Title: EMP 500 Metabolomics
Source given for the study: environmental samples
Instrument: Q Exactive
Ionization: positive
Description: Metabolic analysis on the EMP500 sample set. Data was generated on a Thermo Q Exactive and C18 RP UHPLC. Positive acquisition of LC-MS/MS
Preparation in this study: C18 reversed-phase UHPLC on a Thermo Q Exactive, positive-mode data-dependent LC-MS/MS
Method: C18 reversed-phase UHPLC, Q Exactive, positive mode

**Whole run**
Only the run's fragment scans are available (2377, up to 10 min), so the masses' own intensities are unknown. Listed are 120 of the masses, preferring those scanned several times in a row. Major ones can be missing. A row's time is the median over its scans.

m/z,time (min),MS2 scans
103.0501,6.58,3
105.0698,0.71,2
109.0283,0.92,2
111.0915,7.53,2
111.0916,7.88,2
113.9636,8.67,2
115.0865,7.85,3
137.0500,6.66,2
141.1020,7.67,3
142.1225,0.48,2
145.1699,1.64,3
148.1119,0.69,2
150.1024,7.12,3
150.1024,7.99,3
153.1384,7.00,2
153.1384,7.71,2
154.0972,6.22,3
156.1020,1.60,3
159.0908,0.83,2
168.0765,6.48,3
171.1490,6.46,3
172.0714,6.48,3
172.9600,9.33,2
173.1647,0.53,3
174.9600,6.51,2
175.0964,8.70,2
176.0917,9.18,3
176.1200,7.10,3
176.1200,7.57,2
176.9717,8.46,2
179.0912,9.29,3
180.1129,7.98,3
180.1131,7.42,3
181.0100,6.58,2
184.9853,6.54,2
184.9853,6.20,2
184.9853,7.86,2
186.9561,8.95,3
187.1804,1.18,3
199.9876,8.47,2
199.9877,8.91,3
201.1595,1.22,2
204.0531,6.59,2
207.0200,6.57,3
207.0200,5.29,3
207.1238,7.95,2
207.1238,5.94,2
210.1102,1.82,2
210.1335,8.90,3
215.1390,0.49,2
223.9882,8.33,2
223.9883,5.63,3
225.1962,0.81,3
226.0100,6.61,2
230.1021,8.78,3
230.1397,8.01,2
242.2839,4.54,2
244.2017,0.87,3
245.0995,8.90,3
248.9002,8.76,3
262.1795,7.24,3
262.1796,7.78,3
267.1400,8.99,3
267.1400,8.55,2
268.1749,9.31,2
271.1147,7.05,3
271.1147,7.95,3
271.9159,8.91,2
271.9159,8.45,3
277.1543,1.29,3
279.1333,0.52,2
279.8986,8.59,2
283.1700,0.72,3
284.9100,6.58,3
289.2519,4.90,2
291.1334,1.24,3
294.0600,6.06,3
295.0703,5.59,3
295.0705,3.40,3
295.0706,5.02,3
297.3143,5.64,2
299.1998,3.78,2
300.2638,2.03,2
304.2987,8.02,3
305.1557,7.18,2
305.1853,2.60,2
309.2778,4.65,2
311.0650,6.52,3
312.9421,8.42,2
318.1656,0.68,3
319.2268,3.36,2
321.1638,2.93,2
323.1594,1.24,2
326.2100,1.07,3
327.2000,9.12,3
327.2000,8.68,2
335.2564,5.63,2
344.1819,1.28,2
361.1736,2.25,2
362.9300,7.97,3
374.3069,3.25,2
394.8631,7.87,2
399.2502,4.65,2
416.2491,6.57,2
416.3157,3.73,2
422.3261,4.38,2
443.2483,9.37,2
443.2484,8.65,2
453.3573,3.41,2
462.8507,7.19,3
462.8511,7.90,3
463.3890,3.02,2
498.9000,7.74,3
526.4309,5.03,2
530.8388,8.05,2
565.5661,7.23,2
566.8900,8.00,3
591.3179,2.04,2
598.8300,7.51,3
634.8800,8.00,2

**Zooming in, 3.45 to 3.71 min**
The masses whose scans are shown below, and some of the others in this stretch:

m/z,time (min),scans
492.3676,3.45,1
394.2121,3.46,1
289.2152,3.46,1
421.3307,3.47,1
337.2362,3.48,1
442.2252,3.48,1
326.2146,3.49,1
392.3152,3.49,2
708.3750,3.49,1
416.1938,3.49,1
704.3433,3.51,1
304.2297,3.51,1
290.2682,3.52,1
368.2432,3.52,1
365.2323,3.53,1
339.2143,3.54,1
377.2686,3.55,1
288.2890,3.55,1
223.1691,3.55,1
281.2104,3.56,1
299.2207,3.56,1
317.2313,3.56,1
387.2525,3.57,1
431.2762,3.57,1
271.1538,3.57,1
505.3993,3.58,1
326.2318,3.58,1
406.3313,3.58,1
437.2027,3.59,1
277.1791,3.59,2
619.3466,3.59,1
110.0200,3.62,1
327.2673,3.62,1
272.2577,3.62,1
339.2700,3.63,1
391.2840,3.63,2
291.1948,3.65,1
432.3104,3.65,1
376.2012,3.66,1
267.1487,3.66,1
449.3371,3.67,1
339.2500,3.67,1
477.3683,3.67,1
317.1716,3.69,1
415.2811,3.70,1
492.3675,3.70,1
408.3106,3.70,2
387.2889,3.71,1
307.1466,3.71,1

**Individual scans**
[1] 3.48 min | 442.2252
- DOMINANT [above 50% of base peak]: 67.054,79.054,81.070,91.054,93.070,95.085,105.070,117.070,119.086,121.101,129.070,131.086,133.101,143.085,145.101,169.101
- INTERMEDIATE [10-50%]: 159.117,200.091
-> C22H36NO6S+; most likely C22H35NO6S as [M+H]+. No structure assigned. (p = 0.82).
Peaks:
  67.054: C5H7+
  79.054: C6H7+
  81.070: C6H9+
  91.054: C7H7+
  93.070: C7H9+
  95.085: C7H11+
  105.070: C8H9+
  117.070: C9H9+
  119.086: C9H11+
  121.101: C9H13+
  129.070: C10H9+
  131.086: C10H11+
  133.101: C10H13+
  143.085: C11H11+
  145.101: C11H13+
  159.117: C12H15+
  169.101: C13H13+
  200.091: C9H14NO4+

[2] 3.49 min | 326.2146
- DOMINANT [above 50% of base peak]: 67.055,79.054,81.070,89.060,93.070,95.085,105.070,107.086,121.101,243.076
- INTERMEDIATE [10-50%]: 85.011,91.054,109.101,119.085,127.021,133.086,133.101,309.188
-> Tentative composition C18H32NO2S+. (p = 0.57).
Peaks:
  67.055: C5H7+
  79.054: C6H7+
  81.070: C6H9+
  85.011: C4H5S+
  91.054: C7H7+
  93.070: C7H9+
  95.085: C7H11+
  105.070: C8H9+
  107.086: C8H11+
  109.101: C8H13+
  119.085: C9H11+
  121.101: C9H13+
  127.021: C6H7OS+ loss of C12H25NO
  133.101: C10H13+ loss of C8H19NO2S
  309.188: C18H29O2S+ loss of NH3

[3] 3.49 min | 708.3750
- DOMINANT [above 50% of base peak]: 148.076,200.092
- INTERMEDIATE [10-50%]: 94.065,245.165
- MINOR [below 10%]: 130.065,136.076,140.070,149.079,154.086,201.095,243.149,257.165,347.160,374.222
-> Low-mass fragments fit 154.086 C8H12NO2+, 130.065 C9H8N+, 94.065 C6H8N+. No confident formula. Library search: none.

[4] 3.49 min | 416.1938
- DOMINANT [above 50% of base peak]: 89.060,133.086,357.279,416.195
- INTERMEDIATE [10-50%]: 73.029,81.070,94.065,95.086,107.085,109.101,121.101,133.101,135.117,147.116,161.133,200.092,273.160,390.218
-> Ion formula C23H27N3NaO3+; adduct and structure open. This ion alone may not settle the call. (p = 0.93).
Peaks:
  73.029: C3H5O2+
  81.070: C6H9+
  94.065: C6H8N+
  95.086: C7H11+
  107.085: C8H11+
  109.101: C8H13+
  121.101: C9H13+
  133.101: C10H13+
  135.117: C10H15+
  147.116: C11H15+
  161.133: C12H17+
  200.092: C10H13N2NaO+•
  273.160: C16H21N2O2+ loss of C7H6NNaO
  416.195: precursor

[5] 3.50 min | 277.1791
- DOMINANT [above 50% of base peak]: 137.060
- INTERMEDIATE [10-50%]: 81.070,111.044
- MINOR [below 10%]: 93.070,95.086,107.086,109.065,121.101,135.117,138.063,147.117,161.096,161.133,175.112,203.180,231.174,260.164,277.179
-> Ion formula C17H25O3+; adduct and structure open. (p = 1.00).
Peaks:
  81.070: C6H9+ loss of C11H16O3
  93.070: C7H9+ loss of C10H16O3
  95.086: C7H11+ loss of C10H14O3
  107.086: C8H11+ loss of C9H14O3
  109.065: C7H9O+ loss of C10H16O2
  111.044: C6H7O2+ loss of C11H18O
  121.101: C9H13+ loss of C8H12O3
  135.117: C10H15+ loss of C7H10O3
  137.060: C8H9O2+ loss of C9H16O
  147.117: C11H15+ loss of C6H10O3
  161.096: C11H13O+ loss of C6H12O2
  161.133: C12H17+ loss of C5H8O3
  175.112: C12H15O+ loss of C5H10O2
  203.180: C15H23+ loss of C2H2O3
  231.174: C16H23O+ loss of CH2O2
  277.179: precursor

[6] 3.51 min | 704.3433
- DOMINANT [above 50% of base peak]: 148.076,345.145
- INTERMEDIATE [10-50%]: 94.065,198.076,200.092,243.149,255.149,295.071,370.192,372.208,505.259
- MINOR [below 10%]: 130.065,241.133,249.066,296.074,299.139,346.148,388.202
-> Low-mass fragments fit 130.065 C9H8N+, 94.065 C6H8N+. No confident formula. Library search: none.

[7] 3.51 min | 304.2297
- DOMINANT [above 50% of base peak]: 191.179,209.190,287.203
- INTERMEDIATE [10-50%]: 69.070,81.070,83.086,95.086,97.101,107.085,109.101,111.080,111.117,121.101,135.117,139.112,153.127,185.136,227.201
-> Ion formula C16H34NO2S+; adduct and structure open. (p = 0.92).
Peaks:
  69.070: C5H9+
  81.070: C6H9+
  83.086: C6H11+
  95.086: C7H11+
  97.101: C7H13+
  107.085: C8H11+
  109.101: C8H13+
  111.080: C7H11O+
  111.117: C8H15+ loss of C8H19NO2S
  121.101: C9H13+
  135.117: C10H15+
  139.112: C9H15O+
  153.127: C10H17O+
  185.136: C11H21S+ loss of C5H13NO2
  191.179: C14H23+
  209.190: C14H25O+
  227.201: C14H27O2+ loss of C2H7NS
  287.203: C16H31O2S+ loss of NH3

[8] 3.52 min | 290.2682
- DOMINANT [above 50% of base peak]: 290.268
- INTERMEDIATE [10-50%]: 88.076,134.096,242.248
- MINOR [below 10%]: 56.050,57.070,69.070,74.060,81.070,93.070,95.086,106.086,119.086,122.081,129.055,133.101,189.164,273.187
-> Tentative composition C16H36NO3+. (p = 0.84).
Peaks:
  56.050: C3H6N+
  57.070: C4H9+
  69.070: C5H9+
  74.060: C3H8NO+
  81.070: C6H9+
  88.076: C4H10NO+
  93.070: C7H9+
  95.086: C7H11+
  106.086: C4H12NO2+ loss of C12H24O
  119.086: C9H11+
  122.081: C4H12NO3+ loss of C12H24
  133.101: C10H13+
  242.248: C15H32NO+ loss of CH4O2
  290.268: precursor
Candidates for C16H32O3 [M+NH4]+, with the chance of each:
  16-hydroxypalmitic acid, O=C(O)CCCCCCCCCCCCCCCO 0.07
  hydroxyhexadecanoate, CCCCCCCCCCCCCCC(O)C(=O)O 0.03
  other 0.90

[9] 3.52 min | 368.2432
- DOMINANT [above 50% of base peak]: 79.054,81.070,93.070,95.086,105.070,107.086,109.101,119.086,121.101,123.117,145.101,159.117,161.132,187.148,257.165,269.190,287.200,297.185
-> Ion formula C20H34NO5+; adduct and structure open. (p = 0.99).
Peaks:
  79.054: C6H7+
  81.070: C6H9+
  93.070: C7H9+
  95.086: C7H11+
  105.070: C8H9+
  107.086: C8H11+
  109.101: C8H13+
  119.086: C9H11+
  121.101: C9H13+
  123.117: C9H15+
  145.101: C11H13+
  159.117: C12H15+
  161.132: C12H17+
  187.148: C14H19+ loss of C6H15NO5
  269.190: C19H25O+
  287.200: C19H27O2+
  297.185: C20H25O2+

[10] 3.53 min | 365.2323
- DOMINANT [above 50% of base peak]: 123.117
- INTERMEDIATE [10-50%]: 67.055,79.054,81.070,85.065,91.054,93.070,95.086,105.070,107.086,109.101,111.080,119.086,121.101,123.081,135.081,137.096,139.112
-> Ion formula C21H33O5+; adduct and structure open. (p = 0.99).
Peaks:
  67.055: C5H7+
  79.054: C6H7+
  81.070: C6H9+
  85.065: C5H9O+
  91.054: C7H7+
  93.070: C7H9+
  95.086: C7H11+
  105.070: C8H9+
  107.086: C8H11+
  109.101: C8H13+
  111.080: C7H11O+
  119.086: C9H11+
  121.101: C9H13+
  123.081: C8H11O+
  123.117: C9H15+
  135.081: C9H11O+
  137.096: C9H13O+
  139.112: C9H15O+

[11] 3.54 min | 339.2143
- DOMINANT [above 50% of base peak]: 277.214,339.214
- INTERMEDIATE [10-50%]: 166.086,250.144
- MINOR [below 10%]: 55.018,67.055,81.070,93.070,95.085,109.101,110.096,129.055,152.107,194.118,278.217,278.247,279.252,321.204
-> Low-mass fragments fit 152.107 C9H14NO+, 110.096 C7H12N+. No confident formula. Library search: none.

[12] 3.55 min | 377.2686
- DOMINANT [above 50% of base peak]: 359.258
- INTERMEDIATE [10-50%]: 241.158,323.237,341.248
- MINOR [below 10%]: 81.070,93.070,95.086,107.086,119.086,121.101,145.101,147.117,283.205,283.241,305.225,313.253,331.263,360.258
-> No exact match. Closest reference: aphidicolin, CC1(CO)C(O)CCC2(C)C1CCC1CC3CC12CCC3(O)CO ([M+H-H2O]+ 321.2424), shifted by +56.0262 (+C3H4O). That gives C23H37O4+. The link is tentative.
Peaks:
  81.070: C6H9+
  93.070: C7H9+
  95.086: C7H11+
  107.086: C8H11+
  119.086: C9H11+
  121.101: C9H13+
  145.101: C11H13+
  147.117: C11H15+
  283.205: C20H27O+
  313.253: C22H33O+ loss of CH2O2 + H2O
  323.237: C23H31O+ loss of 3 H2O
  341.248: C23H33O2+ loss of 2 H2O
  359.258: C23H35O3+ loss of H2O

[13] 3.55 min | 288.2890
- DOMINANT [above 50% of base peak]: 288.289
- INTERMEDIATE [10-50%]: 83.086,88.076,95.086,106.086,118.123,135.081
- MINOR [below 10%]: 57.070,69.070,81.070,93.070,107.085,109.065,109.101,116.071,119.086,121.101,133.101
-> Tentative composition C17H38NO2+. (p = 0.66).
Peaks:
  57.070: C4H9+
  69.070: C5H9+
  81.070: C6H9+
  83.086: C6H11+
  88.076: C4H10NO+
  93.070: C7H9+
  95.086: C7H11+
  106.086: C4H12NO2+ loss of C13H26
  107.085: C8H11+
  109.101: C8H13+
  118.123: C6H16NO+ loss of C11H22O
  121.101: C9H13+
  288.289: precursor
Candidates for C17H34O2 [M+NH4]+, with the chance of each:
  FA 17:0, CCCCCCCCCCCCCCCCC(=O)O 0.10
  Methyl hexadecanoate, CCCCCCCCCCCCCCCC(=O)OC 0.03
  other 0.87

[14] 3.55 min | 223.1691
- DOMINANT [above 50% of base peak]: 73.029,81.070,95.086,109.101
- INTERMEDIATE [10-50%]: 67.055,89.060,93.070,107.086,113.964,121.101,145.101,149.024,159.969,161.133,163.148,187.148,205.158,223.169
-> C14H23O2+; most likely C14H22O2 as [M+H]+. No structure assigned. (p = 0.77).
Peaks:
  67.055: C5H7+ loss of C9H16O2
  73.029: C3H5O2+ loss of C11H18
  81.070: C6H9+ loss of C8H14O2
  93.070: C7H9+ loss of C7H14O2
  95.086: C7H11+ loss of C7H12O2
  107.086: C8H11+ loss of C6H12O2
  109.101: C8H13+ loss of C6H10O2
  121.101: C9H13+ loss of C5H10O2
  145.101: C11H13+
  161.133: C12H17+ loss of C2H6O2
  163.148: C12H19+ loss of C2H4O2
  187.148: C14H19+ loss of 2 H2O
  205.158: C14H21O+ loss of H2O
  223.169: precursor

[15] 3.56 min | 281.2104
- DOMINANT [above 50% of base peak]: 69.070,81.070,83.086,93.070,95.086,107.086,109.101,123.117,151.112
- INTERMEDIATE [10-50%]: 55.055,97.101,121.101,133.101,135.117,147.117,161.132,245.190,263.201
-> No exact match. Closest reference: FA 18:2;O ([M+H]+ 297.2424), shifted by -16.0313 (-CH4). That gives C17H28O3 ([M+H]+). The scaffold is a hypothesis.
Peaks:
  55.055: C4H7+
  69.070: C5H9+
  81.070: C6H9+
  83.086: C6H11+ loss of C11H18O3
  93.070: C7H9+ loss of C10H20O3
  95.086: C7H11+ loss of C10H18O3
  97.101: C7H13+ loss of C10H16O3
  107.086: C8H11+ loss of C9H18O3
  109.101: C8H13+ loss of C9H16O3
  121.101: C9H13+ loss of C8H16O3
  123.117: C9H15+ loss of C8H14O3
  133.101: C10H13+ loss of C7H16O3
  135.117: C10H15+ loss of C7H14O3
  147.117: C11H15+ loss of C6H14O3
  161.132: C12H17+ loss of C5H12O3
  245.190: C17H25O+ loss of 2 H2O
  263.201: C17H27O2+ loss of H2O

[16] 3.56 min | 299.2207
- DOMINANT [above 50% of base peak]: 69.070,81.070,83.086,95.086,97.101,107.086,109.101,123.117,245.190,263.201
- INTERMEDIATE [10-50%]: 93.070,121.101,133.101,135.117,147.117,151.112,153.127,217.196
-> Ion formula C17H31O4+; adduct and structure open. (p = 1.00).
Peaks:
  69.070: C5H9+
  81.070: C6H9+
  83.086: C6H11+
  93.070: C7H9+
  95.086: C7H11+
  97.101: C7H13+
  107.086: C8H11+ loss of C9H20O4
  109.101: C8H13+ loss of C9H18O4
  121.101: C9H13+ loss of C8H18O4
  123.117: C9H15+ loss of C8H16O4
  133.101: C10H13+
  135.117: C10H15+ loss of C7H16O4
  147.117: C11H15+
  151.112: C10H15O+ loss of C7H16O3
  153.127: C10H17O+ loss of C7H14O3
  217.196: C16H25+
  245.190: C17H25O+ loss of 3 H2O
  263.201: C17H27O2+ loss of 2 H2O

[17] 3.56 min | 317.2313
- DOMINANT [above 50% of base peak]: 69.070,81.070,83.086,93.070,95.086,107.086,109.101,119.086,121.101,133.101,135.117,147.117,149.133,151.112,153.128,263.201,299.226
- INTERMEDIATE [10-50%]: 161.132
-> Tentative composition C17H33O5+. (p = 0.72).
Peaks:
  69.070: C5H9+
  81.070: C6H9+
  83.086: C6H11+
  93.070: C7H9+
  95.086: C7H11+
  107.086: C8H11+
  109.101: C8H13+
  119.086: C9H11+
  121.101: C9H13+
  133.101: C10H13+
  135.117: C10H15+
  147.117: C11H15+
  149.133: C11H17+
  151.112: C10H15O+
  153.128: C10H17O+ loss of C7H16O4
  161.132: C12H17+
  263.201: C17H27O2+ loss of 3 H2O

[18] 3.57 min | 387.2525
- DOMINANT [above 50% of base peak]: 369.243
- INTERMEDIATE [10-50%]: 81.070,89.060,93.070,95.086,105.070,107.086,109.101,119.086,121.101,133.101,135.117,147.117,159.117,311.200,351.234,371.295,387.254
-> Ion formula C24H35O4+; adduct and structure open. (p = 1.00).
Peaks:
  81.070: C6H9+
  93.070: C7H9+
  95.086: C7H11+
  105.070: C8H9+
  107.086: C8H11+
  109.101: C8H13+
  119.086: C9H11+
  121.101: C9H13+
  133.101: C10H13+
  135.117: C10H15+
  147.117: C11H15+
  159.117: C12H15+
  311.200: C21H27O2+ loss of C3H8O2
  351.234: C24H31O2+ loss of 2 H2O
  369.243: C24H33O3+ loss of H2O
  387.254: precursor

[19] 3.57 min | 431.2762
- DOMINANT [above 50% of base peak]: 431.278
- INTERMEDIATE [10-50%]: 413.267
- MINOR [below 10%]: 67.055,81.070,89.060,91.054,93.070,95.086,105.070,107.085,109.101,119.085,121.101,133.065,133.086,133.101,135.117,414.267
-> C24H40NaO5+; most likely C24H40O5 as [M+Na]+. No structure assigned. (p = 0.98).
Peaks:
  67.055: C5H7+
  81.070: C6H9+
  91.054: C7H7+
  93.070: C7H9+
  95.086: C7H11+
  105.070: C8H9+
  107.085: C8H11+
  109.101: C8H13+
  119.085: C9H11+
  121.101: C9H13+
  133.065: C9H9O+
  133.101: C10H13+
  135.117: C10H15+
  413.267: C24H38NaO4+ loss of H2O
  431.278: precursor
Candidates for C24H40O5 [M+Na]+, with the chance of each:
  CC(CCC(=O)O)C1CCC2C3C(CCC12C)C1(C)CCC(O)CC1CC3(O)O 0.09
  O=C(O)CCCC1CCC2C(CC(O)C2C=CC(O)CCC2CCCCC2)OC1 0.08
  CC(CCC(=O)O)C1CCC2C3CCC4CCC(O)C(O)(O)C4(C)C3CCC12C 0.07
  3beta,5alpha,6beta-Trihydroxycholan-24-oic Acid, CC(CCC(=O)O)C1CCC2C3CC(O)C4(O)CC(O)CCC4(C)C3CCC12C 0.05
  3a,7a,14a-(OH)3-5b-cholanic acid, CC(CCC(=O)O)C1CCC2(O)C3C(O)CC4CC(O)CCC4(C)C3CCC12C 0.04
  other 0.67

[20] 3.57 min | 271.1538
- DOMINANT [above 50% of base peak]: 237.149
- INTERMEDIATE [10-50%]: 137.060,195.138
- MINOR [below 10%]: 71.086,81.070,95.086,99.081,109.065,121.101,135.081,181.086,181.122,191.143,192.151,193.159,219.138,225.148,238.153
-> Tentative composition C14H23O5+.

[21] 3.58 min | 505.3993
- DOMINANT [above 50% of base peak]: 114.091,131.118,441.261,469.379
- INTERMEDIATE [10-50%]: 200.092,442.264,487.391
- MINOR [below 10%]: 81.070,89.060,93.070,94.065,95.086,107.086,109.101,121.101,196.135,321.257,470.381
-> C30H53N2O4+; most likely C30H52N2O4 as [M+H]+. No structure assigned. (p = 0.77).
Peaks:
  81.070: C6H9+
  93.070: C7H9+
  94.065: C6H8N+
  95.086: C7H11+
  107.086: C8H11+
  109.101: C8H13+
  114.091: C6H12NO+
  121.101: C9H13+
  131.118: C6H15N2O+
  200.092: C9H14NO4+
  469.379: C30H49N2O2+ loss of 2 H2O
  487.391: C30H51N2O3+ loss of H2O
Candidates for C30H52N2O4 [M+H]+, with the chance of each:
  CC(=O)NCCCCNC(=O)CCC(C)C1CCC2C3CCC4CC(O)CCC4(C)C3CC(O)C12C (in silico) 0.11
  CC(CCC(=O)N1CCN(CCO)CC1)C1CCC2C3CCC4CC(O)CCC4(C)C3CC(O)C12C 0.08
  CC(CCC(=O)NCCCCCC(N)=O)C1CCC2C3C(O)CC4CC(O)CCC4(C)C3CCC12C 0.04
  CC(CCC(=O)NCCN1CCOCC1)C1CCC2C3CCC4CC(O)CCC4(C)C3CC(O)C12C 0.03
  other 0.74

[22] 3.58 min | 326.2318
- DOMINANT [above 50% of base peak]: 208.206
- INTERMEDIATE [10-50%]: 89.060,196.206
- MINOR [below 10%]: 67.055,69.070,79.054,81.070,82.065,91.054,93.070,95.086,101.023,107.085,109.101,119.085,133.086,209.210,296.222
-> A weak lead: Cer 18:2;O4, C18H33NO5, [M+H-H2O]+. (p = 0.93).
Peaks:
  67.055: C5H7+
  69.070: C5H9+
  79.054: C6H7+
  81.070: C6H9+
  82.065: C5H8N+
  91.054: C7H7+
  93.070: C7H9+
  95.086: C7H11+
  101.023: C4H5O3+
  107.085: C8H11+
  109.101: C8H13+
  119.085: C9H11+
  196.206: C13H26N+ loss of C5H6O4
  208.206: C14H26N+ loss of C4H6O4
  296.222: C17H30NO3+ loss of CH2O

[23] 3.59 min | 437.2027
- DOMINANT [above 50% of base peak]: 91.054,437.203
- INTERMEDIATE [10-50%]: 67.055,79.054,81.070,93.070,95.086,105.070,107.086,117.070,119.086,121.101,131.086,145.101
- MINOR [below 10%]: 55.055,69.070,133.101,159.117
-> Candidate ion formulas, none certain: C19H33O11+, score 0.59; C20H29N4O7+, score 0.32. The first would be C19H32O11 as [M+H]+. Under C19H33O11+: fragment formulas: 159.117 C12H15+, 145.101 C11H13+, 133.101 C10H13+, 131.086 C10H11+, 121.101 C9H13+, 119.086 C9H11+, 117.070 C9H9+, 107.086 C8H11+, 105.070 C8H9+, 95.086 C7H11+, 93.070 C7H9+, 91.054 C7H7+, 81.070 C6H9+, 79.054 C6H7+, 69.070 C5H9+, 67.055 C5H7+, 55.055 C4H7+. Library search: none.

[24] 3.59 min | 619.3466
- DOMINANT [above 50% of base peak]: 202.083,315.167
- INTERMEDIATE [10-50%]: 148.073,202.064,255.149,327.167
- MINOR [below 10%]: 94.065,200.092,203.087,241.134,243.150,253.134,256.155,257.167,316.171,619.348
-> [M+Na]+ of C33H48N4O6, probably Stercobilinogen, CCC1C(=O)NC(Cc2[nH]c(Cc3[nH]c(CC4NC(=O)C(C)C4CC)c(C)c3CCC(=O)O)c(CCC(=O)O)c2C)C1C. (p = 0.75).
Peaks:
  148.073: C7H11NNaO+
  200.092: C9H14NO4+
  202.064: C15H8N+
  202.083: C10H13NNaO2+
  243.150: C15H19N2O+
  253.134: C16H17N2O+
  255.149: C16H19N2O+
  619.348: precursor
Candidates for C33H48N4O6 [M+Na]+, with the chance of each:
  Stercobilinogen, CCC1C(=O)NC(Cc2[nH]c(Cc3[nH]c(CC4NC(=O)C(C)C4CC)c(C)c3CCC(=O)O)c(CCC(=O)O)c2C)C1C 0.75
  other 0.25

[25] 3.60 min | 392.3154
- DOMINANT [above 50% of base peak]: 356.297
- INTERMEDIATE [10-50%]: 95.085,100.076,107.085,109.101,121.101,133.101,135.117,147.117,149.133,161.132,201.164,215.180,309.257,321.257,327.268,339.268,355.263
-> [M+H]+ of C24H41NO3; a weak lead is CC(CCC(N)=O)C1CCC2C3CCC4CC(O)CCC4(C)C3CC(O)C12C or something close to it. (p = 0.52). Class: Steroids and steroid derivatives.
Peaks:
  95.085: C7H11+
  100.076: C5H10NO+
  107.085: C8H11+
  109.101: C8H13+
  121.101: C9H13+
  133.101: C10H13+
  135.117: C10H15+
  147.117: C11H15+
  149.133: C11H17+
  161.132: C12H17+
  201.164: C15H21+ loss of C9H21NO3
  215.180: C16H23+ loss of C8H19NO3
  309.257: C23H33+
  321.257: C24H33+
  327.268: C23H35O+
  339.268: C24H35O+ loss of 2 H2O + NH3
  356.297: C24H38NO+ loss of 2 H2O
Candidates for C24H41NO3 [M+H]+, with the chance of each:
  CC(CCC(N)=O)C1CCC2C3CCC4CC(O)CCC4(C)C3CC(O)C12C 0.38
  CC(CCC(N)=O)C1CCC2C3C(O)CC4CC(O)CCC4(C)C3CCC12C 0.11
  other 0.51

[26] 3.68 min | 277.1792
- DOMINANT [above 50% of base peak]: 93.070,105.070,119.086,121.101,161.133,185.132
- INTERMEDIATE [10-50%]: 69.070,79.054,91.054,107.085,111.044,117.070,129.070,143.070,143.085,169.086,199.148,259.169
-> Level 3: related to the [M+H]+ ion of nandrolone, CC12CCC3C4=C(CCC3C1CCC2O)CC(=O)CC4, with +O -CH2 (+1.9793 Da). That gives C17H24O3 ([M+H]+). The scaffold is a hypothesis.
Peaks:
  79.054: C6H7+ loss of C11H18O3
  91.054: C7H7+ loss of C10H18O3
  93.070: C7H9+ loss of C10H16O3
  105.070: C8H9+ loss of C9H16O3
  107.085: C8H11+ loss of C9H14O3
  111.044: C6H7O2+ loss of C11H18O
  117.070: C9H9+ loss of C8H16O3
  119.086: C9H11+ loss of C8H14O3
  121.101: C9H13+ loss of C8H12O3
  129.070: C10H9+ loss of C7H16O3
  143.085: C11H11+ loss of C6H14O3
  161.133: C12H17+ loss of C5H8O3
  185.132: C14H17+ loss of C3H8O3
  199.148: C15H19+ loss of C2H6O3
  259.169: C17H23O2+ loss of H2O

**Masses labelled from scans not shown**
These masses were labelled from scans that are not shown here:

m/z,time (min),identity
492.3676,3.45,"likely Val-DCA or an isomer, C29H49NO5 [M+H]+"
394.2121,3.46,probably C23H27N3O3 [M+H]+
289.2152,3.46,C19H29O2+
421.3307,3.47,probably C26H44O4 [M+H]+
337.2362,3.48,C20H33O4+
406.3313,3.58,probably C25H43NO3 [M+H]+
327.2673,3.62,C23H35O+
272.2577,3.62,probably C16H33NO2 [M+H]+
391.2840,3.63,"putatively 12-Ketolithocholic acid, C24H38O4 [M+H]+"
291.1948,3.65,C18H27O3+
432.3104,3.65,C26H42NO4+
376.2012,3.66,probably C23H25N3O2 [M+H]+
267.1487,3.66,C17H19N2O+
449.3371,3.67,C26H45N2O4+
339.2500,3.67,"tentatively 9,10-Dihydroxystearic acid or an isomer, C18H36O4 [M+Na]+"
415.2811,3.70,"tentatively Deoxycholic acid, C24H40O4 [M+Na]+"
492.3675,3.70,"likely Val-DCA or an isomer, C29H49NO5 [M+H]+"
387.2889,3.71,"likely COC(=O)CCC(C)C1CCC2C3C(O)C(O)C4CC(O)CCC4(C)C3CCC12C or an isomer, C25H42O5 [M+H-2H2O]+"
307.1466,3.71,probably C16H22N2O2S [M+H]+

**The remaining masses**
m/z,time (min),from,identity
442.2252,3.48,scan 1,probably C22H35NO6S [M+H]+
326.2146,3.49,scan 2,tentatively C18H32NO2S+
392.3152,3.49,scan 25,"tentatively CC(CCC(N)=O)C1CCC2C3CCC4CC(O)CCC4(C)C3CC(O)C12C or an isomer, C24H41NO3 [M+H]+"
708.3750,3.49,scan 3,unlabelled
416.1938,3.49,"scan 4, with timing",probably [M+Na]+ of the molecule that gives 394.2121 (C23H27N3O3)
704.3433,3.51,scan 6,unlabelled
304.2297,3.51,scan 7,C16H34NO2S+
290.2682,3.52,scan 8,tentatively C16H36NO3+
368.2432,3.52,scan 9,C20H34NO5+
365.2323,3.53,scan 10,C21H33O5+
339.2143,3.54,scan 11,unlabelled
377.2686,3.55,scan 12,C23H37O4+
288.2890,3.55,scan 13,tentatively C17H38NO2+
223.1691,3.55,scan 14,probably C14H22O2 [M+H]+
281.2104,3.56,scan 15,probably C17H28O3 [M+H]+
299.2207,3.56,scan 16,C17H31O4+
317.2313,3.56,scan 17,tentatively C17H33O5+
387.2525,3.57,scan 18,C24H35O4+
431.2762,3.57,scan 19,probably C24H40O5 [M+Na]+
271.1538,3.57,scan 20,tentatively C14H23O5+
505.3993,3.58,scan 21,probably C30H52N2O4 [M+H]+
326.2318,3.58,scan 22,"tentatively Cer 18:2;O4, C18H33NO5 [M+H-H2O]+"
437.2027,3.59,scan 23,unlabelled
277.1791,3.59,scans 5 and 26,probably C17H24O3 [M+H]+
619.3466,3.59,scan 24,"likely Stercobilinogen, C33H48N4O6 [M+Na]+"
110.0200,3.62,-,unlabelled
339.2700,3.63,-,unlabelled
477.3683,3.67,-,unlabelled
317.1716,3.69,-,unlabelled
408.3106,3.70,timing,probably [M+NH4]+ of the molecule that gives 391.2840 (putatively 12-Ketolithocholic acid)

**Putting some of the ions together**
- At 3.46 min, 2 masses probably come from one molecule, C23H27N3O3: 394.2121 [M+H]+ and 416.1938 [M+Na]+.
- At 3.63 min, 2 masses probably come from one molecule, putatively 12-Ketolithocholic acid (C24H38O4): 391.2840 [M+H]+ and 408.3106 [M+NH4]+.